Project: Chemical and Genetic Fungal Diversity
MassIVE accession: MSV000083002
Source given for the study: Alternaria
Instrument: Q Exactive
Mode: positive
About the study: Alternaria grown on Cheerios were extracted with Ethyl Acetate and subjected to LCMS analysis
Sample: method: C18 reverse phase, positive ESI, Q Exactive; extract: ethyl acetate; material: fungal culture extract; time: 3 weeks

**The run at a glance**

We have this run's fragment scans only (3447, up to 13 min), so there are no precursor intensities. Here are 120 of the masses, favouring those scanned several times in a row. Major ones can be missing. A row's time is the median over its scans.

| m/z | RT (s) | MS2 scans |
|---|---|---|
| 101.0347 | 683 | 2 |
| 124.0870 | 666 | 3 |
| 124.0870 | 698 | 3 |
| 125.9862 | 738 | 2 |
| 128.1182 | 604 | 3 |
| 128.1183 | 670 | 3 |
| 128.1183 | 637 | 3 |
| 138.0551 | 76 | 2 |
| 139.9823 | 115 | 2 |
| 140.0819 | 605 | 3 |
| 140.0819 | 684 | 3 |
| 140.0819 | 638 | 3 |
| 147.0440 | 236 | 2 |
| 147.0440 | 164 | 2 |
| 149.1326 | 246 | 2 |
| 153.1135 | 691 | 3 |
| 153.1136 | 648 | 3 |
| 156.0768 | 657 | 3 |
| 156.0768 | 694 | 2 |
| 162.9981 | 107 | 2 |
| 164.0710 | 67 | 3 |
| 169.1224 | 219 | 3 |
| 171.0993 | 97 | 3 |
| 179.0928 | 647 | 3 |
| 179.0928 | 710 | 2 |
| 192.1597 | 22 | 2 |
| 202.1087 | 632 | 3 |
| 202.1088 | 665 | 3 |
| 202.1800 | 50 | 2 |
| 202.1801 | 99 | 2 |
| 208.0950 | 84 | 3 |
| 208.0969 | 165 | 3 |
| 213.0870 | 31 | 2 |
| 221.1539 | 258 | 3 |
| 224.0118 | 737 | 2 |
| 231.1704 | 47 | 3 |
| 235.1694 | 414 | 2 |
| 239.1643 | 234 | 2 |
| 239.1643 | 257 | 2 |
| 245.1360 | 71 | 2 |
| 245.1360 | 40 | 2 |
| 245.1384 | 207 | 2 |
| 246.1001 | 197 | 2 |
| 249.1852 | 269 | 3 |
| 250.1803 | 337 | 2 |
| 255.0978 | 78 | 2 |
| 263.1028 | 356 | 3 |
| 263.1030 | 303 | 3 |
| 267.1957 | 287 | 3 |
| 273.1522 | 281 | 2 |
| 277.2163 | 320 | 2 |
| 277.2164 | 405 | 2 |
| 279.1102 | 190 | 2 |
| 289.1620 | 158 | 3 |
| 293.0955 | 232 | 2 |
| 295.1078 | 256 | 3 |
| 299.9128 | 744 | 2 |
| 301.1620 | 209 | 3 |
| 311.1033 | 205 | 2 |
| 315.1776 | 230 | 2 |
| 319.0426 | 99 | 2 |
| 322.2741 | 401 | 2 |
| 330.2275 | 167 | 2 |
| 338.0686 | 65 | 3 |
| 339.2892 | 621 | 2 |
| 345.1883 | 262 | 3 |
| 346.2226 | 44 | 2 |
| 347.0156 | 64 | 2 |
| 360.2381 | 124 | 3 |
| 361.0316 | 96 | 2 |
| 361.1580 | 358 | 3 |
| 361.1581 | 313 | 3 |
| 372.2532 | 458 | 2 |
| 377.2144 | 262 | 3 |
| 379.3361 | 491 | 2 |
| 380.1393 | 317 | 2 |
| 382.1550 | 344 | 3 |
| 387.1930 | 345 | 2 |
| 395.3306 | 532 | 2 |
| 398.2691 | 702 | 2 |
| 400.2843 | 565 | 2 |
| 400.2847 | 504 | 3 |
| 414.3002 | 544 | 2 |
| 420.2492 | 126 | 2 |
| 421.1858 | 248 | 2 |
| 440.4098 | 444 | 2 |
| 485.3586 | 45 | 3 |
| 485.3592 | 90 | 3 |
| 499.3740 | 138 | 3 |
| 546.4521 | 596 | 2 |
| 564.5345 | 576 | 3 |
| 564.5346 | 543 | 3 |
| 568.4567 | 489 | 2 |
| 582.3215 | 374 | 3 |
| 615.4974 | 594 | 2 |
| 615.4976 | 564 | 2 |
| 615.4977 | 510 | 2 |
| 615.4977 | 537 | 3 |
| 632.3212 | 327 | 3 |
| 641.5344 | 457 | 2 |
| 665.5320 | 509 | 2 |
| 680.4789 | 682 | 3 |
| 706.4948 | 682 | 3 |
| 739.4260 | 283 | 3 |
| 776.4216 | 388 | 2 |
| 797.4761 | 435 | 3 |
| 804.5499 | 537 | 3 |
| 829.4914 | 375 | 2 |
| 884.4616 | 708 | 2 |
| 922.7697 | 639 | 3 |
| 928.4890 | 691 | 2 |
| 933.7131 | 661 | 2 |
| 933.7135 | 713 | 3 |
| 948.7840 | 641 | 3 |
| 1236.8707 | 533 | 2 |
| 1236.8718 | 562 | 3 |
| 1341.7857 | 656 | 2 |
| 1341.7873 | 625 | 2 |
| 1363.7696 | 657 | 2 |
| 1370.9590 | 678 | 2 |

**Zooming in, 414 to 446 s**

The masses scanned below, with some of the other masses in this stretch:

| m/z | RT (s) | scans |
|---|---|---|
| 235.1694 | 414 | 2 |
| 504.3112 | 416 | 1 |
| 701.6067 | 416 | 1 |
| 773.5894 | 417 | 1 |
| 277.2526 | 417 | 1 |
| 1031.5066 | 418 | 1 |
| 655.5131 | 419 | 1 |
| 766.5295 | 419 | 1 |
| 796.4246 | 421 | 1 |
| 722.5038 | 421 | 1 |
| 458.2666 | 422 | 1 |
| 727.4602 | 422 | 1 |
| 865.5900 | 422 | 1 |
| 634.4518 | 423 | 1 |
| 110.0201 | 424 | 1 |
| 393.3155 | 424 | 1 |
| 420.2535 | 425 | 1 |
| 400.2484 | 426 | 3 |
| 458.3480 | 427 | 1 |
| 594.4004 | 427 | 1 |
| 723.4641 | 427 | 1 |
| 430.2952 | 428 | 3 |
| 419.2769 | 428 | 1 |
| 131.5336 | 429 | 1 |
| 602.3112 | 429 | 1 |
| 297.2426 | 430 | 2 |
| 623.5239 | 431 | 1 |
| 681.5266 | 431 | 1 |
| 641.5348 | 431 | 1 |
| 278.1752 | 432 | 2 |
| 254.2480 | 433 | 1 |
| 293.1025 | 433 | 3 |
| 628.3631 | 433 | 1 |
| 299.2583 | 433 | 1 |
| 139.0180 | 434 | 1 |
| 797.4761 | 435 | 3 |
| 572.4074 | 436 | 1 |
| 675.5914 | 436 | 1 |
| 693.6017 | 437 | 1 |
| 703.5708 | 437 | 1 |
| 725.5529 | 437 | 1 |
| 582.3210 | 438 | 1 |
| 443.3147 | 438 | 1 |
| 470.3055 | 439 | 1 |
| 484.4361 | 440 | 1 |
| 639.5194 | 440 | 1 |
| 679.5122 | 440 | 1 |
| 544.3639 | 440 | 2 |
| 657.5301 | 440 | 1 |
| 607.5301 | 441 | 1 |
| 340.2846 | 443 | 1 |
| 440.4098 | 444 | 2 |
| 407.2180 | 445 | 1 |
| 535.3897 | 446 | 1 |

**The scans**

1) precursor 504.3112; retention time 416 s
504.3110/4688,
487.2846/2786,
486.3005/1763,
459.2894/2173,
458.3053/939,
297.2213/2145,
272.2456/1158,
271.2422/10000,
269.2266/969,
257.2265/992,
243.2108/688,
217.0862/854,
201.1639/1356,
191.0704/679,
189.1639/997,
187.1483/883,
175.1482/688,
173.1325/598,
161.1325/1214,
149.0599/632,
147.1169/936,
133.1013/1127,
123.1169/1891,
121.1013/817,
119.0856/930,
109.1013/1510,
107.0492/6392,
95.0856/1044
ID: The ion is C32H42NO4+.

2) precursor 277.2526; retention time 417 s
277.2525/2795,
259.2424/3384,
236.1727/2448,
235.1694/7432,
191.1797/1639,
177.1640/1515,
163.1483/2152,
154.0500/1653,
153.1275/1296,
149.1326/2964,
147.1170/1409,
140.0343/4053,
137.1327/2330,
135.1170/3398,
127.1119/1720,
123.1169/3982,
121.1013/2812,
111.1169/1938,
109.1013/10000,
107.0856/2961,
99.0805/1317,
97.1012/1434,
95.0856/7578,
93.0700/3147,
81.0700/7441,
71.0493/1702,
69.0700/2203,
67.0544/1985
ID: Fragment formulas: 109.1013 C8H13+, 95.0856 C7H11+. The ion is C19H33O+.

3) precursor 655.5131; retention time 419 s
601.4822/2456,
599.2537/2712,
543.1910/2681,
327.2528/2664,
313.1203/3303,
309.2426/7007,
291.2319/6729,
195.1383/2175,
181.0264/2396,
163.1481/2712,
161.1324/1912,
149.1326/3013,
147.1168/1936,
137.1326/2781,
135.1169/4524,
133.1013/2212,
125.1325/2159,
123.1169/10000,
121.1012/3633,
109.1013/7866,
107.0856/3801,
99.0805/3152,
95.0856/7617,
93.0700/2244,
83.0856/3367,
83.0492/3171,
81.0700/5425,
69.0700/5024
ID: Tentative formulas, best first: C38H71O8+, score 0.27. Losses from the precursor: 3 H2O to 601.4822. Small ions: 123.1169 C9H15+, 109.1013 C8H13+, 95.0856 C7H11+, 81.0700 C6H9+, 69.0700 C5H9+.

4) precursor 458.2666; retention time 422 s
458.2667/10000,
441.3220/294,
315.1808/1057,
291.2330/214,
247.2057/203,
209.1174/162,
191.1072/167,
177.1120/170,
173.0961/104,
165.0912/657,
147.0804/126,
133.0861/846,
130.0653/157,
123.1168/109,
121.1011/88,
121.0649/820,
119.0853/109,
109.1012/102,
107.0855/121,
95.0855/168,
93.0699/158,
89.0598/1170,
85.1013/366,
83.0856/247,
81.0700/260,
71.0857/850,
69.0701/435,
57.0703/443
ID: Tentative formulas, best first: C23H41NO6P+, score 0.73. Top candidate: [M+H]+ of C23H40NO6P. If C23H41NO6P+: peaks explained: 165.0912 C10H13O2+, 121.0649 C8H9O+, 71.0857 C5H11+.

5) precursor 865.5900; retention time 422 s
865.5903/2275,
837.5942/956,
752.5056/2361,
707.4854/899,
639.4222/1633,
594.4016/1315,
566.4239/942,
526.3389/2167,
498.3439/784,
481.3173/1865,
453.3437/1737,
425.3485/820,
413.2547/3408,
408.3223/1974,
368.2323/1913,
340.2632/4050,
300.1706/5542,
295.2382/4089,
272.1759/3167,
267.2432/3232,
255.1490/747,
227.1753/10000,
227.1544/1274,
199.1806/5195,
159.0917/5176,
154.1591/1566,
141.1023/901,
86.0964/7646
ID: Small ions: 159.0917 C10H11N2+, 154.1591 C10H20N+, 141.1023 C7H13N2O+, 86.0964 C5H12N+.

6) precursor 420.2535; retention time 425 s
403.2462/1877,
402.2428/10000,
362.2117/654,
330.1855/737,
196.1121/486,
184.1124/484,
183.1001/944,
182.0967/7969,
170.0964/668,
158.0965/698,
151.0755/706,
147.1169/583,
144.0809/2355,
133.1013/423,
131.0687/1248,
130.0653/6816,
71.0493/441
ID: The ion is C27H34NO3+.

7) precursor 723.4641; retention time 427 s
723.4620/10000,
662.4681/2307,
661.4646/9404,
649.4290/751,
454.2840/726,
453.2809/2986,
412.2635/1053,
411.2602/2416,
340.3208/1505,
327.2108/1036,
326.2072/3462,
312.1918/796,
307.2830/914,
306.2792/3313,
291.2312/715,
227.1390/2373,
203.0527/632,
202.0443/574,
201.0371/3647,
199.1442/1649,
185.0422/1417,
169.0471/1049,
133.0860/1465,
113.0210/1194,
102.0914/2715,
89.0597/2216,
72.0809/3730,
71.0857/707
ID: Small ions: 133.0860 C6H13O3+, 102.0914 C5H12NO+, 89.0597 C4H9O2+, 72.0809 C4H10N+, 71.0857 C5H11+.

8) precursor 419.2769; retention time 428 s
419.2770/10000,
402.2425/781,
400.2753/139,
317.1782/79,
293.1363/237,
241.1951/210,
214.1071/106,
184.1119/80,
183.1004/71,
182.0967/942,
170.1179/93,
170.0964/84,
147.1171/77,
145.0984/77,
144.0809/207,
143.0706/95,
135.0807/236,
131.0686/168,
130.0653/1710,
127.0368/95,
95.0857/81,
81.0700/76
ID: The ion is C23H40NaO5+. Another ion of the same compound would help confirm this.

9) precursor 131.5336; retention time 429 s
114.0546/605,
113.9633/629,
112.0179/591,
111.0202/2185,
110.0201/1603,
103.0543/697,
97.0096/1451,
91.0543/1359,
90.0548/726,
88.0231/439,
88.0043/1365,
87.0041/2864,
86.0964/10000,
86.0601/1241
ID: Not annotated.

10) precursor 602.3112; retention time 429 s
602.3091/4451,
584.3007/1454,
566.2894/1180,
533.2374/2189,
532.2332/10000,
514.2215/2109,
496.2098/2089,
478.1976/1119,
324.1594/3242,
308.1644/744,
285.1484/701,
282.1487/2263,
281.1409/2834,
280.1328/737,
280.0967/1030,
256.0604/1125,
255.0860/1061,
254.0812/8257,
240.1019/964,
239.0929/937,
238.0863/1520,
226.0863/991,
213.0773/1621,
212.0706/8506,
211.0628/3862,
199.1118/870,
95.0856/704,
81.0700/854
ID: Tentative formulas, best first: C36H44NO7+, score 0.84. If C36H44NO7+: assigned product ions: 532.2332 C31H34NO7+, 212.0706 C13H10NO2+. Losses from the precursor: H2O to 584.3007, 2 H2O to 566.2894.

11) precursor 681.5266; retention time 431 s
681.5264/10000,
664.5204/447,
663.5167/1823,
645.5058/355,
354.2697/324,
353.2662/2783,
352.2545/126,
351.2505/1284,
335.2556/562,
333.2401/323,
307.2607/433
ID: Losses from the precursor: H2O to 663.5167, 2 H2O to 645.5058.

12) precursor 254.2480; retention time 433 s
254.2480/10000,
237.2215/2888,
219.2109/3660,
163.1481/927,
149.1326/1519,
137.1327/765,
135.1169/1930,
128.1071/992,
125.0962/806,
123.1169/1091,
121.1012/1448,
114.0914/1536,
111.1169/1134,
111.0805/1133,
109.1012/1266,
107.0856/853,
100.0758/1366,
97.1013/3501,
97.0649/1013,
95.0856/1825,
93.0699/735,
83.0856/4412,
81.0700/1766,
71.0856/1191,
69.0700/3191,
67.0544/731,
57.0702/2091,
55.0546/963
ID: Ion C16H32NO+, likely [M+H]+ of C16H31NO; structure open.

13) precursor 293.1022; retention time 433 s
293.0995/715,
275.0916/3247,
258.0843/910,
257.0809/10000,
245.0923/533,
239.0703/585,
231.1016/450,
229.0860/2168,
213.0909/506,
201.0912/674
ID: Level 3: C15H16O6 | [M+H]+ | Altenuene or isomer | Oc1cc(OC)cc2c1C(=O)OC1(C)CC(O)C(O)C=C21

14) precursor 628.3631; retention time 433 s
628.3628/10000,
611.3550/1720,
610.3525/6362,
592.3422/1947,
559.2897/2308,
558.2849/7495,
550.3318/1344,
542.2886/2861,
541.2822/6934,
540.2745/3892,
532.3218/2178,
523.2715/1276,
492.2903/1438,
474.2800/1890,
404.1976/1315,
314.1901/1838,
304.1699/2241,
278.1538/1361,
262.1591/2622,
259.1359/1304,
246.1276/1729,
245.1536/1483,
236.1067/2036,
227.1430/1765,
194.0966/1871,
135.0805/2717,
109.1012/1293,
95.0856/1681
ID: Losses from the precursor: H2O to 610.3525, 2 H2O to 592.3422. Small ions: 135.0805 C9H11O+, 109.1012 C8H13+, 95.0856 C7H11+.

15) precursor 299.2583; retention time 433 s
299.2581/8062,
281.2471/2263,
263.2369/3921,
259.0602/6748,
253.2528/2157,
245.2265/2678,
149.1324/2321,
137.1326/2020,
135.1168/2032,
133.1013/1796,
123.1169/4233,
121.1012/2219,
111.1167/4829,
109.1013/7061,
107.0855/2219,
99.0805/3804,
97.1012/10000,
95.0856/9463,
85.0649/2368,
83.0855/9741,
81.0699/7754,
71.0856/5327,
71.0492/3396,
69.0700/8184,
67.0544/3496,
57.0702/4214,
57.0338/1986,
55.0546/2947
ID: Peaks explained: 97.1012 C7H13+, 95.0856 C7H11+, 83.0855 C6H11+, 69.0700 C5H9+. The ion is C18H35O3+.

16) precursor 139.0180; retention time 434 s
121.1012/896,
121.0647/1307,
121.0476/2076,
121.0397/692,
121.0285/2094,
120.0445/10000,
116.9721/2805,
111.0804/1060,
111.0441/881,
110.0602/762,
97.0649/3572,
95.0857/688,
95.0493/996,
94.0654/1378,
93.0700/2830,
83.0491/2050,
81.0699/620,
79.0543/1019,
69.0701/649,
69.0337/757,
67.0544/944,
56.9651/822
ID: Unassigned.

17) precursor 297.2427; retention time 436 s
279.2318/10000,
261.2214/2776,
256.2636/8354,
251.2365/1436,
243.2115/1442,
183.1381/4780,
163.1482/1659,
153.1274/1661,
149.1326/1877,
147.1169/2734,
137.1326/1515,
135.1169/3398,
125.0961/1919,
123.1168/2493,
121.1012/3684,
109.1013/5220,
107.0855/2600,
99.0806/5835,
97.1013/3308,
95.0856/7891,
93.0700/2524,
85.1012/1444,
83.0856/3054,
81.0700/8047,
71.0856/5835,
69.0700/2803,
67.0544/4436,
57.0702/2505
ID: The ion is C18H33O3+.

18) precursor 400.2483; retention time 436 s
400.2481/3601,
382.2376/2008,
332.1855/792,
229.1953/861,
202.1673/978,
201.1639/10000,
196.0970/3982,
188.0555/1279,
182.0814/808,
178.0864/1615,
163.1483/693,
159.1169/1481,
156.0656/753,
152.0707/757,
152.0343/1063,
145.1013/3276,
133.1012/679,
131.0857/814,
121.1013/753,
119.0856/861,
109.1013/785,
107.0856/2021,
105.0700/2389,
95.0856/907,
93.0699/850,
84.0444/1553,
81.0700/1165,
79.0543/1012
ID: Neutral formula C24H33NO4 ([M+H]+); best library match Altersetin, SMILES CC=CC=CC1C=CC2CC(C)CCC2C1(C)C(O)=C1C(=O)C(C(C)O)N=C1O. The isomer CC=CC=CC1C=CC2CC(C)CCC2C1(C)C(=O)c1c(O)[nH]c(C(C)O)c1O fits about as well.

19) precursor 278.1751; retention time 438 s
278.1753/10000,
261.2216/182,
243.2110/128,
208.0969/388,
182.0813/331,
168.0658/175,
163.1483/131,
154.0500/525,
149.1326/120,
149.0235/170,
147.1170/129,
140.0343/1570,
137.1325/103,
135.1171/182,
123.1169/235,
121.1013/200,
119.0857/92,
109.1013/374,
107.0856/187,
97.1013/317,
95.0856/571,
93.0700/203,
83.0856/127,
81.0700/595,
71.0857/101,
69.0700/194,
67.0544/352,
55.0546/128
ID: Fragments: 154.0500 C7H8NO3+, 140.0343 C6H6NO3+, 95.0856 C7H11+, 81.0700 C6H9+. Ion C16H24NO3+, likely [M+H]+ of C16H23NO3; structure open.
Chance of each structure for C16H23NO3 [M+H]+:
- Cordypyridone B, C=CC1(C)CC(C)CC(C)C1c1c(O)ccn(O)c1=O 0.18
- CC1CC(C)C2c3c(ccn(O)c3=O)OC(C)C2(C)C1 0.08
- Asperpyridone A, COn1ccc2c(c1=O)C1C(C)CC(C)CC1C(C)O2 0.04
- Hypocrellutin A, CC1CC(C)C2c3c(ccn(O)c3=O)OC(C)(C1)C2C 0.04
- Methyl pyridoxatin, C=CC1CC(C)CC(C)C1c1c(O)ccn(OC)c1=O 0.03
- other 0.63

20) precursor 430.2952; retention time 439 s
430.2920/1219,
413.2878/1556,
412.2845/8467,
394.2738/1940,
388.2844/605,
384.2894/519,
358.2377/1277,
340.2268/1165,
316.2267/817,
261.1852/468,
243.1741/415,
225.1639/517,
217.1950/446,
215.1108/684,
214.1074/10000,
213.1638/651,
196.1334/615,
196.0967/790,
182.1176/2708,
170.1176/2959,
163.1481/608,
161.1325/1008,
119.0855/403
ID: [M+H]+ of C26H39NO4; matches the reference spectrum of CCC(C)c1c(O)c(C(=O)C2C3C(C)CC(C)CC3C=CC2C2(C)OC2C)c(O)n1C.

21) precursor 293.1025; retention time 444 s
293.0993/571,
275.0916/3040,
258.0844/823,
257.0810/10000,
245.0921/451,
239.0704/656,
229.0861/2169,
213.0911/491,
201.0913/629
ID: C15H16O6, [M+H]+: Altenuene or an isomer (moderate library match). O1C(=O)c2c(O)cc(OC)cc2C2=CC(O)C(O)CC12C. Class: Benzopyrans.

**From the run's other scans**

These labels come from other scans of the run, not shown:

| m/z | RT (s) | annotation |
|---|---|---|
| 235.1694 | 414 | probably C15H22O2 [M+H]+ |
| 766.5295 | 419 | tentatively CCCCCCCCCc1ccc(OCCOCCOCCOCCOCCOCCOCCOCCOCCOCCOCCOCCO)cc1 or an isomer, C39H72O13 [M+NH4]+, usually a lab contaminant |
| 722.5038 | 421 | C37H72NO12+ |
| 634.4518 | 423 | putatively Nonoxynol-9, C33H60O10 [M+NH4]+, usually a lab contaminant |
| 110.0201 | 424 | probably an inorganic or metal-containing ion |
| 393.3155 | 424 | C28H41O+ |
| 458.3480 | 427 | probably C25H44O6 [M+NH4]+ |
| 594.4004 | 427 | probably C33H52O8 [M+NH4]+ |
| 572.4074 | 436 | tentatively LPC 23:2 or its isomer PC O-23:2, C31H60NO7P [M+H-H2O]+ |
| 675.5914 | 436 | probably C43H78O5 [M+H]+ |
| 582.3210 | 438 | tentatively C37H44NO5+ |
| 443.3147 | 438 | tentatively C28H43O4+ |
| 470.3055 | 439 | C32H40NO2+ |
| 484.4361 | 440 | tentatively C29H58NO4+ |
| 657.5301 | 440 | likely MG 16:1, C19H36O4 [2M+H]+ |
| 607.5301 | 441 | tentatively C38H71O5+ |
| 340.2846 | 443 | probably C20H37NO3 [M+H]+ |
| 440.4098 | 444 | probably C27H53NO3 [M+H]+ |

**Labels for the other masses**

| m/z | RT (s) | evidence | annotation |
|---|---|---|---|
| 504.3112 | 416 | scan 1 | C32H42NO4+ |
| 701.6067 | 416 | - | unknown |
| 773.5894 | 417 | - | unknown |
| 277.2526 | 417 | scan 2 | C19H33O+ |
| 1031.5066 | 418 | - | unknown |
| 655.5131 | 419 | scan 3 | unknown |
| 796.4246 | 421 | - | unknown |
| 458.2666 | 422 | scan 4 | unknown |
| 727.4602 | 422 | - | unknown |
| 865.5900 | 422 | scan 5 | unknown |
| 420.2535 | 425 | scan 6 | C27H34NO3+ |
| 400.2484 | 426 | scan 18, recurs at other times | putatively Altersetin or an isomer, C24H33NO4 [M+H]+ (perhaps background, or a peak's tail) |
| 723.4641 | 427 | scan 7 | unknown |
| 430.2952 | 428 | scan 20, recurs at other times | putatively CCC(C)c1c(O)c(C(=O)C2C3C(C)CC(C)CC3C=CC2C2(C)OC2C)c(O)n1C, C26H39NO4 [M+H]+ (perhaps background, or a peak's tail) |
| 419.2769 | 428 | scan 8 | probably C23H40NaO5+ |
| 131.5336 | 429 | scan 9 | unknown |
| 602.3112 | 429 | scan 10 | unknown |
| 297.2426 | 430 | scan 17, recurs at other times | C18H33O3+ (perhaps background, or a peak's tail) |
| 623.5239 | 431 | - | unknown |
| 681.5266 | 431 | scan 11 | unknown |
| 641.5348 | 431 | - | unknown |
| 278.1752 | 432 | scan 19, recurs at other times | probably C16H23NO3 [M+H]+ (perhaps background, or a peak's tail) |
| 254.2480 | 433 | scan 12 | probably C16H31NO [M+H]+ |
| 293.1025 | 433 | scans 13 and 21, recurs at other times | tentatively Altenuene or an isomer, C15H16O6 [M+H]+ (perhaps background, or a peak's tail) |
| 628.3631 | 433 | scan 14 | unknown |
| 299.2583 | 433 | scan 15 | C18H35O3+ |
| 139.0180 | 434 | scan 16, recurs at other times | unknown (perhaps background, or a peak's tail) |
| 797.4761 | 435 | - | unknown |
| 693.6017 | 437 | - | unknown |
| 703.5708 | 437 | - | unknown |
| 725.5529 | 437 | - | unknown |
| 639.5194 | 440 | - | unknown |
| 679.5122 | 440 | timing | probably [2M+Na]+ of the molecule that gives 657.5301 (likely MG 16:1) |
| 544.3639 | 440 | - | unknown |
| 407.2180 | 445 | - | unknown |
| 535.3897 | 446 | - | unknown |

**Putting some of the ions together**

- At 440 s, 2 masses probably come from one molecule, likely MG 16:1 (C19H36O4): 657.5301 [2M+H]+ and 679.5122 [2M+Na]+.